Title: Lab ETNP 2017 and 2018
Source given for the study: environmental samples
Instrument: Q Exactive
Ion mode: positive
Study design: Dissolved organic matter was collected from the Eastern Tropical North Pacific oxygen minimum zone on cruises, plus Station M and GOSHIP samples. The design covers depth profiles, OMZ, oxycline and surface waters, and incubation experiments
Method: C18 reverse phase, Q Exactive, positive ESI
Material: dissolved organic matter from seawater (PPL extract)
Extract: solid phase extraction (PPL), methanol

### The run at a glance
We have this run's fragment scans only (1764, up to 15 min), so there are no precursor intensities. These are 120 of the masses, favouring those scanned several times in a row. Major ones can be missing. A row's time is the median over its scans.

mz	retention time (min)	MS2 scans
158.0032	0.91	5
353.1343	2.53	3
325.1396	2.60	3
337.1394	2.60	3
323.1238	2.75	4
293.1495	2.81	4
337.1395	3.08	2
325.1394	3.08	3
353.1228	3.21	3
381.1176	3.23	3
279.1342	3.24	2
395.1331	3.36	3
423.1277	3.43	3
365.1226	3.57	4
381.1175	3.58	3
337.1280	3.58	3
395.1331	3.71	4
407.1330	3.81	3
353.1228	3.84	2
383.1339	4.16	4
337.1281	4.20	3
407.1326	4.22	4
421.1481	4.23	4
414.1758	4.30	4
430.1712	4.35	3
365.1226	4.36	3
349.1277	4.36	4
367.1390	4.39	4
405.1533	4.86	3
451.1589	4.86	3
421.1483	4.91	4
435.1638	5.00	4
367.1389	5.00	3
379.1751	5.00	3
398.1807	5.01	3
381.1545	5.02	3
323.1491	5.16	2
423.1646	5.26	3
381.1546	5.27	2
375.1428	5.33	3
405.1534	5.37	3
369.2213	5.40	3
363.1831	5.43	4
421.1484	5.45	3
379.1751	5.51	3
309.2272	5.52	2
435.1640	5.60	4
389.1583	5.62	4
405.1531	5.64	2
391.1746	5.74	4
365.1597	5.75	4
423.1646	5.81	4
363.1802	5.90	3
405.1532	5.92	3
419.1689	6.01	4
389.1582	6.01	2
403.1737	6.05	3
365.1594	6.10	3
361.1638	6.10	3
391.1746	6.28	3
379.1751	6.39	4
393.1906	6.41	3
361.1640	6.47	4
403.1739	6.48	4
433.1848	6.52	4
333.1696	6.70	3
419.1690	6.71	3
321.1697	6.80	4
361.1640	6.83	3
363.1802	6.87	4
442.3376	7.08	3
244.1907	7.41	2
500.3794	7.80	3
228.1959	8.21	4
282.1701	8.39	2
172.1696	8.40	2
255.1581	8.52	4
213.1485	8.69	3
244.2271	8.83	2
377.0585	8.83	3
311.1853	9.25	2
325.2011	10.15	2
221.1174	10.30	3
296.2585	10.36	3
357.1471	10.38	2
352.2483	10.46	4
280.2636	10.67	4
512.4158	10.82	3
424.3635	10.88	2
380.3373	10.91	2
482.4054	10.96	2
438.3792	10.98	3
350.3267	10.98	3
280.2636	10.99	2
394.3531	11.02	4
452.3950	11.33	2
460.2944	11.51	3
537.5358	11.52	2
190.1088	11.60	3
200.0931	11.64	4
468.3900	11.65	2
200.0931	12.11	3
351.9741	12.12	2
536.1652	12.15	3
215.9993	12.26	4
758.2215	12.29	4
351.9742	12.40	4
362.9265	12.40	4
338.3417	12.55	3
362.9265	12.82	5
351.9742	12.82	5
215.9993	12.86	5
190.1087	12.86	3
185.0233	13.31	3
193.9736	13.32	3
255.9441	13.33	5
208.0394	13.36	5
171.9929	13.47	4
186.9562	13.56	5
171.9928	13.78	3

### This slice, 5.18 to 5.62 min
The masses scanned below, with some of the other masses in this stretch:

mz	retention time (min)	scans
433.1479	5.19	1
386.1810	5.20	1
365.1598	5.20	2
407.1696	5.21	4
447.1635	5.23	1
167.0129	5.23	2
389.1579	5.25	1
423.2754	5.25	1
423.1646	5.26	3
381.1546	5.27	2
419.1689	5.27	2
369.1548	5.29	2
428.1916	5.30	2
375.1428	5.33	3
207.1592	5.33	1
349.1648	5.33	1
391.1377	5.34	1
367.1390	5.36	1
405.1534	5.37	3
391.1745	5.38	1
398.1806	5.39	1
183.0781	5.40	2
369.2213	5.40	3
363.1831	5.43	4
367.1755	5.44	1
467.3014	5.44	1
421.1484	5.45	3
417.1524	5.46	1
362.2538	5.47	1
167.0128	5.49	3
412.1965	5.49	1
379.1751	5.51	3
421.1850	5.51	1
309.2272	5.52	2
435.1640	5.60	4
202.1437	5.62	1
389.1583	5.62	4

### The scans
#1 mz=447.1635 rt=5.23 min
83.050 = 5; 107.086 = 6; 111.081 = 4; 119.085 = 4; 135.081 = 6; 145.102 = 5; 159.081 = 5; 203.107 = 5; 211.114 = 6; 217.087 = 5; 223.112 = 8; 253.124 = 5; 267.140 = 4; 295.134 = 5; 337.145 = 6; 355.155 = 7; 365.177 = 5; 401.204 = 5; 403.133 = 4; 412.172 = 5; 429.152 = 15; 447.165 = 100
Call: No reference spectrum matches. Formula: undetermined. Precursor loses H2O to 429.152. By mass alone: 145.102 C11H13+, 135.081 C9H11O+, 119.085 C9H11+, 111.081 C7H11O+, 107.086 C8H11+, 83.050 C5H7O+.

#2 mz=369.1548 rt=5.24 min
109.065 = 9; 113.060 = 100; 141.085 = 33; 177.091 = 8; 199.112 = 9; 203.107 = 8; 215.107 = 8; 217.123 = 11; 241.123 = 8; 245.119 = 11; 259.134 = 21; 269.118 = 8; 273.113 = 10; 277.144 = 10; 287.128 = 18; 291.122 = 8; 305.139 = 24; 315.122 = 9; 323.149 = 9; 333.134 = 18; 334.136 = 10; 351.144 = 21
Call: Ion C18H25O8+, likely [M+H]+ of C18H24O8; structure open. Estimated probability 0.80.
Annotated peaks: 109.065 = C7H9O+; 113.060 = C6H9O2+; 177.091 = C11H13O2+ loss of C7H12O6; 199.112 = C14H15O+ loss of C4H10O7; 203.107 = C13H15O2+ loss of C5H10O6; 215.107 = C14H15O2+ loss of C4H10O6; 217.123 = C14H17O2+ loss of C4H8O6; 241.123 = C16H17O2+; 259.134 = C16H19O3+ loss of C2H6O5; 269.118 = C17H17O3+; 273.113 = C16H17O4+; 277.144 = C16H21O4+ loss of C2H4O4; 287.128 = C17H19O4+; 291.122 = C16H19O5+ loss of C2H6O3; 305.139 = C17H21O5+ loss of CH2O2 + H2O; 315.122 = C18H19O5+ loss of 3 H2O; 323.149 = C17H23O6+ loss of CH2O2; 333.134 = C18H21O6+ loss of 2 H2O; 351.144 = C18H23O7+ loss of H2O

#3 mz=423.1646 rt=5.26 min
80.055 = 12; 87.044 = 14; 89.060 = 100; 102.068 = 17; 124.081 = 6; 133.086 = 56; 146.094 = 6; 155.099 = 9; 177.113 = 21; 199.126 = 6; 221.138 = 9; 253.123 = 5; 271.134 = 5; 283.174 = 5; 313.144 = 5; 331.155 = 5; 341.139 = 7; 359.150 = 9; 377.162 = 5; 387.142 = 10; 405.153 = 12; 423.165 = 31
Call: Tentative composition C21H27O9+. Estimated probability 0.74.
Annotated peaks: 87.044 = C4H7O2+; 89.060 = C4H9O2+; 133.086 = C6H13O3+; 177.113 = C8H17O4+; 221.138 = C10H21O5+; 253.123 = C17H17O2+ loss of C4H10O7; 271.134 = C17H19O3+ loss of C4H8O6; 313.144 = C19H21O4+ loss of C2H6O5; 331.155 = C19H23O5+ loss of C2H4O4; 341.139 = C20H21O5+; 359.150 = C20H23O6+ loss of CH2O2 + H2O; 423.165 = C21H27O9+ (precursor)

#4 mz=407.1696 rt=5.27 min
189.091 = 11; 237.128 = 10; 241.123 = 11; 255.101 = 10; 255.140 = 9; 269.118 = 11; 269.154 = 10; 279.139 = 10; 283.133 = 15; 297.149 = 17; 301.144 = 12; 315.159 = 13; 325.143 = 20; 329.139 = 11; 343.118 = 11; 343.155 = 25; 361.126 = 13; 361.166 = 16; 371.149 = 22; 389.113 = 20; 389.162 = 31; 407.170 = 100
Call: Ion C21H27O8+, likely [M+H]+ of C21H26O8; structure open. Estimated probability 0.83.
Annotated peaks: 189.091 = C12H13O2+; 237.128 = C17H17O+ loss of C4H10O7; 241.123 = C16H17O2+ loss of C5H10O6; 255.101 = C16H15O3+ loss of C5H12O5; 269.118 = C17H17O3+ loss of C4H10O5; 269.154 = C18H21O2+ loss of C3H6O6; 279.139 = C19H19O2+; 283.133 = C18H19O3+ loss of C3H8O5; 297.149 = C19H21O3+ loss of C2H6O5; 301.144 = C18H21O4+ loss of C3H6O4; 315.159 = C19H23O4+ loss of C2H4O4; 325.143 = C20H21O4+; 329.139 = C19H21O5+ loss of C2H6O3; 343.118 = C19H19O6+; 343.155 = C20H23O5+ loss of CH2O2 + H2O; 371.149 = C21H23O6+ loss of 2 H2O; 407.170 = C21H27O8+ (precursor)

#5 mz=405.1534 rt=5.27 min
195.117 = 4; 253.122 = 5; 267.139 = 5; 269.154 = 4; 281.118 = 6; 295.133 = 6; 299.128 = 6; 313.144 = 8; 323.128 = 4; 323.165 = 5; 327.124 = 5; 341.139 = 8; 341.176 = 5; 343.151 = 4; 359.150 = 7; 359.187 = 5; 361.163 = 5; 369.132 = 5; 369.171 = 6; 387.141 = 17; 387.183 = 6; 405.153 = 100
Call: Composition C21H25O8+; not identified further. A better scan would help confirm this. Estimated probability 0.91.
Annotated peaks: 195.117 = C15H15+; 253.122 = C17H17O2+ loss of C4H8O6; 267.139 = C18H19O2+ loss of C3H6O6; 269.154 = C18H21O2+ loss of C3H4O6; 281.118 = C18H17O3+ loss of C3H8O5; 295.133 = C19H19O3+ loss of C2H6O5; 299.128 = C18H19O4+ loss of C3H6O4; 313.144 = C19H21O4+ loss of C2H4O4; 323.128 = C20H19O4+; 327.124 = C19H19O5+ loss of C2H6O3; 341.139 = C20H21O5+ loss of CH2O2 + H2O; 359.150 = C20H23O6+ loss of CH2O2; 369.132 = C21H21O6+ loss of 2 H2O; 405.153 = C21H25O8+ (precursor)

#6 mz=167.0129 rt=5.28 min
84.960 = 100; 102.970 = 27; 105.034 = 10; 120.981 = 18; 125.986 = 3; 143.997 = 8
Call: Reads as inorganic or metal-containing ion. Estimated probability 0.80.

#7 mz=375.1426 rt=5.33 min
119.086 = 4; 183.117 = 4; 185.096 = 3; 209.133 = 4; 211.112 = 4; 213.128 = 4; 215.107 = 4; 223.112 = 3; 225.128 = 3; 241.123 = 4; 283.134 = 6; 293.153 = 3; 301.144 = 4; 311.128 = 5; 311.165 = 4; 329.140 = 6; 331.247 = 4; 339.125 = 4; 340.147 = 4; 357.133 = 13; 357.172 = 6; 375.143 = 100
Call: Ion C20H23O7+, likely [M+H]+ of C20H22O7; structure open. A better scan would help confirm this. Estimated probability 0.81.
Annotated peaks: 119.086 = C9H11+; 183.117 = C14H15+ loss of C6H8O7; 185.096 = C13H13O+ loss of C7H10O6; 209.133 = C16H17+ loss of C4H6O7; 211.112 = C15H15O+ loss of C5H8O6; 213.128 = C15H17O+ loss of C5H6O6; 215.107 = C14H15O2+ loss of C6H8O5; 223.112 = C16H15O+ loss of C4H8O6; 225.128 = C16H17O+ loss of C4H6O6; 241.123 = C16H17O2+ loss of C4H6O5; 283.134 = C18H19O3+ loss of C2H4O4; 301.144 = C18H21O4+ loss of C2H2O3; 311.128 = C19H19O4+ loss of CH2O2 + H2O; 329.140 = C19H21O5+ loss of CH2O2; 357.133 = C20H21O6+ loss of H2O; 375.143 = C20H23O7+ (precursor)

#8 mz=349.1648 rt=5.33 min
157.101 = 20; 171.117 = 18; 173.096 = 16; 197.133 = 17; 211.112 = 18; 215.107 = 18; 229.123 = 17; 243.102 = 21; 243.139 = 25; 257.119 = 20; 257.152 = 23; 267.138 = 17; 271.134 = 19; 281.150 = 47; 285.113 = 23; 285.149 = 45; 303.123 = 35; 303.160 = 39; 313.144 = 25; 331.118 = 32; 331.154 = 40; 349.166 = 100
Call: Ion C19H25O6+, likely [M+H]+ of C19H24O6; structure open. Estimated probability 0.89.
Annotated peaks: 157.101 = C12H13+ loss of C7H12O6; 171.117 = C13H15+ loss of C6H10O6; 173.096 = C12H13O+ loss of C7H12O5; 197.133 = C15H17+ loss of C4H8O6; 211.112 = C15H15O+ loss of C4H10O5; 215.107 = C14H15O2+ loss of C5H10O4; 229.123 = C15H17O2+ loss of C4H8O4; 243.102 = C15H15O3+ loss of C4H10O3; 243.139 = C16H19O2+ loss of C3H6O4; 267.138 = C18H19O2+; 271.134 = C17H19O3+ loss of C2H6O3; 285.113 = C17H17O4+; 285.149 = C18H21O3+ loss of CH2O2 + H2O; 303.123 = C17H19O5+ loss of C2H6O; 303.160 = C18H23O4+ loss of CH2O2; 313.144 = C19H21O4+ loss of 2 H2O; 331.154 = C19H23O5+ loss of H2O; 349.166 = C19H25O6+ (precursor)

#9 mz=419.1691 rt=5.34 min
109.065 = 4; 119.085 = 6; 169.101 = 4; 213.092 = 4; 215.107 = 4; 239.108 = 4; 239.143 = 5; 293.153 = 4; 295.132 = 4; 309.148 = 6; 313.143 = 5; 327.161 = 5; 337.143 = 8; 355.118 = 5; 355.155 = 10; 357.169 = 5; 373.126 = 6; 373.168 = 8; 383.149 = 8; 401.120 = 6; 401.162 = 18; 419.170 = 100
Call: Tentative composition C22H27O8+. A better scan would help confirm this. Estimated probability 0.85.
Annotated peaks: 109.065 = C7H9O+; 119.085 = C9H11+; 169.101 = C13H13+; 215.107 = C14H15O2+; 239.108 = C16H15O2+ loss of C6H12O6; 239.143 = C17H19O+ loss of C5H8O7; 309.148 = C20H21O3+ loss of C2H6O5; 313.143 = C19H21O4+ loss of C3H6O4; 327.161 = C20H23O4+ loss of C2H4O4; 337.143 = C21H21O4+; 355.118 = C20H19O6+; 355.155 = C21H23O5+ loss of CH2O2 + H2O; 357.169 = C21H25O5+ loss of CH2O3; 383.149 = C22H23O6+ loss of 2 H2O; 419.170 = C22H27O8+ (precursor)

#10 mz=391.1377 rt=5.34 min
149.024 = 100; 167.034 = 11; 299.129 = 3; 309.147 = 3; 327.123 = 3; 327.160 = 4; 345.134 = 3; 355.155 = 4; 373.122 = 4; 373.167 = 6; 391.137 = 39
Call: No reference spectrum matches. Ranked ion formulas (unconfirmed): C20H23O8+, score 0.32.

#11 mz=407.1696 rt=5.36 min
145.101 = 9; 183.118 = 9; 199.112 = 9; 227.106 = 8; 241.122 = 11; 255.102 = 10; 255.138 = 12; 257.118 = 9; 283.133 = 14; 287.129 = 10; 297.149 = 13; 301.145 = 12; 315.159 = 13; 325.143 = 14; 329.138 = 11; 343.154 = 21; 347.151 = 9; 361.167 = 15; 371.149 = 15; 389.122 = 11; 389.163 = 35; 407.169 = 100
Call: Ion C21H27O8+, likely [M+H]+ of C21H26O8; structure open. Estimated probability 0.86.
Annotated peaks: 145.101 = C11H13+; 183.118 = C14H15+; 199.112 = C14H15O+; 227.106 = C15H15O2+ loss of C6H12O6; 241.122 = C16H17O2+ loss of C5H10O6; 255.102 = C16H15O3+ loss of C5H12O5; 255.138 = C17H19O2+ loss of C4H8O6; 257.118 = C16H17O3+ loss of C5H10O5; 283.133 = C18H19O3+ loss of C3H8O5; 287.129 = C17H19O4+ loss of C4H8O4; 297.149 = C19H21O3+ loss of C2H6O5; 301.145 = C18H21O4+ loss of C3H6O4; 315.159 = C19H23O4+ loss of C2H4O4; 325.143 = C20H21O4+; 329.138 = C19H21O5+ loss of C2H6O3; 343.154 = C20H23O5+ loss of CH2O2 + H2O; 371.149 = C21H23O6+ loss of 2 H2O; 407.169 = C21H27O8+ (precursor)

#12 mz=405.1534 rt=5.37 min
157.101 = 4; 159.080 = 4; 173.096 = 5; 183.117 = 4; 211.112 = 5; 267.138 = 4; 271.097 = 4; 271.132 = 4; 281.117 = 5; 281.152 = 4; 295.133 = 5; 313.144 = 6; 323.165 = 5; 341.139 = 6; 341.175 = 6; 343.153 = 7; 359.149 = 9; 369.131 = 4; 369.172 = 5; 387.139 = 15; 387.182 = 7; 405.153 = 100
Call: Tentative composition C21H25O8+. A better scan would help confirm this. Estimated probability 0.84.
Annotated peaks: 157.101 = C12H13+; 159.080 = C11H11O+; 173.096 = C12H13O+; 183.117 = C14H15+; 211.112 = C15H15O+ loss of C6H10O7; 267.138 = C18H19O2+ loss of C3H6O6; 271.097 = C16H15O4+ loss of C5H10O4; 281.117 = C18H17O3+ loss of C3H8O5; 295.133 = C19H19O3+ loss of C2H6O5; 313.144 = C19H21O4+ loss of C2H4O4; 341.139 = C20H21O5+ loss of CH2O2 + H2O; 343.153 = C20H23O5+ loss of CH2O3; 359.149 = C20H23O6+ loss of CH2O2; 405.153 = C21H25O8+ (precursor)

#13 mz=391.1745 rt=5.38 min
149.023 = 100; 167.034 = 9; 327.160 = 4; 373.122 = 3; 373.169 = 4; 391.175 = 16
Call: Ion C21H27O7+, likely [M+H]+ of C21H26O7; structure open. Estimated probability 0.75.
Annotated peaks: 149.023 = C8H5O3+; 167.034 = C8H7O4+; 327.160 = C20H23O4+ loss of CH2O2 + H2O; 391.175 = C21H27O7+ (precursor)
Possible structures for C21H26O7 [M+H]+ (probability): 0.24 Salvinorin B, COC(=O)C1CC(O)C(=O)C2C1(C)CCC1C(=O)OC(c3ccoc3)CC12C; 0.10 C=C1CC23CC1(O)CCC2C12C=COC(O1)C(C)(C(=O)OC)C2C3C(=O)OC; 0.06 CCOC(=O)C1CC(O)CC2C1C1CC3(OC(c4ccoc4)CC23C)C(=O)O1; 0.60 not listed

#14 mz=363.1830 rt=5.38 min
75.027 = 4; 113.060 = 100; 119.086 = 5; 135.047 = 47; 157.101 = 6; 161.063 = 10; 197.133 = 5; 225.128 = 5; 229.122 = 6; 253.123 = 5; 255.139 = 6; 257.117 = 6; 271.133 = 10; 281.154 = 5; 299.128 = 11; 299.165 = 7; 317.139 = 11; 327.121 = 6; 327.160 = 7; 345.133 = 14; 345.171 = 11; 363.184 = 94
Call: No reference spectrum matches. Formula: undetermined. By mass alone: 157.101 C12H13+, 113.060 C6H9O2+.

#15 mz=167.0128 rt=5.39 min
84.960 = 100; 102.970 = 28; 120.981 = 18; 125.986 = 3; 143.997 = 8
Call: Reads as inorganic or metal-containing ion. Estimated probability 0.80.

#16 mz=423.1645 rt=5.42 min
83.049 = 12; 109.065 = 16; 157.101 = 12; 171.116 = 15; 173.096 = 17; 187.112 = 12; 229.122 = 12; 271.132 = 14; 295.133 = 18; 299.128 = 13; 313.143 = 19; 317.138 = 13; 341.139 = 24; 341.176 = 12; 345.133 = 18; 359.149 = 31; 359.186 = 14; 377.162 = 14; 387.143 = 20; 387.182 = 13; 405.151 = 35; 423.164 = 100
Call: Ion C21H27O9+, likely [M+H]+ of C21H26O9; structure open. Estimated probability 0.93. Likely class: Prenol lipids.
Annotated peaks: 83.049 = C5H7O+; 109.065 = C7H9O+; 157.101 = C12H13+; 171.116 = C13H15+; 173.096 = C12H13O+; 187.112 = C13H15O+; 229.122 = C15H17O2+ loss of C6H10O7; 271.132 = C17H19O3+ loss of C4H8O6; 295.133 = C19H19O3+; 299.128 = C18H19O4+ loss of C3H8O5; 313.143 = C19H21O4+ loss of C2H6O5; 317.138 = C18H21O5+ loss of C3H6O4; 341.139 = C20H21O5+; 345.133 = C19H21O6+ loss of C2H6O3; 359.149 = C20H23O6+ loss of CH2O2 + H2O; 387.143 = C21H23O7+ loss of 2 H2O; 423.164 = C21H27O9+ (precursor)

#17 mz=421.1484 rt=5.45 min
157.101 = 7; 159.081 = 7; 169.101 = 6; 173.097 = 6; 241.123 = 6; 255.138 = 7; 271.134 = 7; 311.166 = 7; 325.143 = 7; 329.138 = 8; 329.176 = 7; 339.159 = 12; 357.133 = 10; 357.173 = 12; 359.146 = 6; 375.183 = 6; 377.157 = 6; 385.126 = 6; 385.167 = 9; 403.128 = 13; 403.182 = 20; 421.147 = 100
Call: Tentative composition C21H25O9+. A better scan would help confirm this. Estimated probability 0.88.
Annotated peaks: 157.101 = C12H13+; 159.081 = C11H11O+; 169.101 = C13H13+; 173.097 = C12H13O+; 241.123 = C16H17O2+ loss of C5H8O7; 255.138 = C17H19O2+ loss of C4H6O7; 271.134 = C17H19O3+ loss of C4H6O6; 325.143 = C20H21O4+ loss of CH4O5; 329.138 = C19H21O5+ loss of C2H4O4; 357.133 = C20H21O6+ loss of CH2O2 + H2O; 421.147 = C21H25O9+ (precursor)

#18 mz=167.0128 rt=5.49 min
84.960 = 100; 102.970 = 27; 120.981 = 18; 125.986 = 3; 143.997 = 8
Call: Reads as inorganic or metal-containing ion. Estimated probability 0.80.

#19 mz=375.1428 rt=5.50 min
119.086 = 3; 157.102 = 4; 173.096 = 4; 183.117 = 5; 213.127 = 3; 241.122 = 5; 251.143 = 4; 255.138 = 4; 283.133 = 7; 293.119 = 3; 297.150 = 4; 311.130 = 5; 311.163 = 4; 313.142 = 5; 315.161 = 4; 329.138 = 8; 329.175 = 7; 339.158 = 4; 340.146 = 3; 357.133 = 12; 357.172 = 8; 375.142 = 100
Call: Tentative composition C18H24NaO7+. A better scan would help confirm this. Estimated probability 0.72.
Annotated peaks: 119.086 = C9H11+; 157.102 = C12H13+; 173.096 = C12H13O+; 183.117 = C14H15+ loss of C4H9NaO7; 213.127 = C15H17O+ loss of C3H7NaO6; 241.122 = C16H17O2+; 255.138 = C17H19O2+; 283.133 = C18H19O3+; 313.142 = C17H22NaO4+ loss of CH2O3; 375.142 = C18H24NaO7+ (precursor)

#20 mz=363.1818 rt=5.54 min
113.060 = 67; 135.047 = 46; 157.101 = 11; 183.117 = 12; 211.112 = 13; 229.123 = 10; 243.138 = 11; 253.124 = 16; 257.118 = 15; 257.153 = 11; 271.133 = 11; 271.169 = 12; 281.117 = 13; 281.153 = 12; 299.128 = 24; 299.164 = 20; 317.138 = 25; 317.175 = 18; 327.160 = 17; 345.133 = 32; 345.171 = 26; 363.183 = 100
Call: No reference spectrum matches. Formula: undetermined. Precursor loses H2O to 345.171. By mass alone: 157.101 C12H13+, 113.060 C6H9O2+.

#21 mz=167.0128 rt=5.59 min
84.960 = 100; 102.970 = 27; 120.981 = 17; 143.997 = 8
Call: Reads as inorganic or metal-containing ion. Estimated probability 0.80.

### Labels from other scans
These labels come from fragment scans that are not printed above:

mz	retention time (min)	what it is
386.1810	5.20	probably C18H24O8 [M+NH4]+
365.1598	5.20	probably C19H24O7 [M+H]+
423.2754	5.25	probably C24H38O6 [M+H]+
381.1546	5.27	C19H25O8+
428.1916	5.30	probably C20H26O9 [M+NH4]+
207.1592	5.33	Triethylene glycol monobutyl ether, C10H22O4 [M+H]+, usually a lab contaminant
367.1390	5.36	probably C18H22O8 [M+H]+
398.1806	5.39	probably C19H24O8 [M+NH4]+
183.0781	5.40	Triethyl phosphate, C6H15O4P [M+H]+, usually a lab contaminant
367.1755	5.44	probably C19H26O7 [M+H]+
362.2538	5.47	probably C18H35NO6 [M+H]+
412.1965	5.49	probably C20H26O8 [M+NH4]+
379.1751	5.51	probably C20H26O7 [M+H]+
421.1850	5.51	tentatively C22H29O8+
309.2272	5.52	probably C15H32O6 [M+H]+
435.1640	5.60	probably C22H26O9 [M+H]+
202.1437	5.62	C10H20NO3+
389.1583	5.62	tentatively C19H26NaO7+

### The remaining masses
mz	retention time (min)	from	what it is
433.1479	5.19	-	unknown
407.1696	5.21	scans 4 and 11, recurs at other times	probably C21H26O8 [M+H]+ (perhaps background, or a peak's tail)
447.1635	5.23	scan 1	unknown
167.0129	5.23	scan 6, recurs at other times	probably an inorganic or metal-containing ion (perhaps background, or a peak's tail)
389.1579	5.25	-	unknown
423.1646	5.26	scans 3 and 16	probably C21H26O9 [M+H]+
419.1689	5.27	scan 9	tentatively C22H27O8+
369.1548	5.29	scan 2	probably C18H24O8 [M+H]+
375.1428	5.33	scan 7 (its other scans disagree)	probably C20H22O7 [M+H]+
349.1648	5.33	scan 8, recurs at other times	probably C19H24O6 [M+H]+ (perhaps background, or a peak's tail)
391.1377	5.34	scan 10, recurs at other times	unknown (perhaps background, or a peak's tail)
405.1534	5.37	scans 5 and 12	probably C21H25O8+
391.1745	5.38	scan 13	probably C21H26O7 [M+H]+
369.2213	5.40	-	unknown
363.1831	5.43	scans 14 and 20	unknown
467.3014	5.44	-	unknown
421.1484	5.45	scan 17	tentatively C21H25O9+
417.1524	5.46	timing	probably [M+Na]+ of the molecule that gives 412.1965 (C20H26O8)
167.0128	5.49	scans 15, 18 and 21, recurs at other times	probably an inorganic or metal-containing ion (perhaps background, or a peak's tail)

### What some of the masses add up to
- At 5.49 min, 2 masses probably come from one molecule, C20H26O8: 412.1965 [M+NH4]+ and 417.1524 [M+Na]+.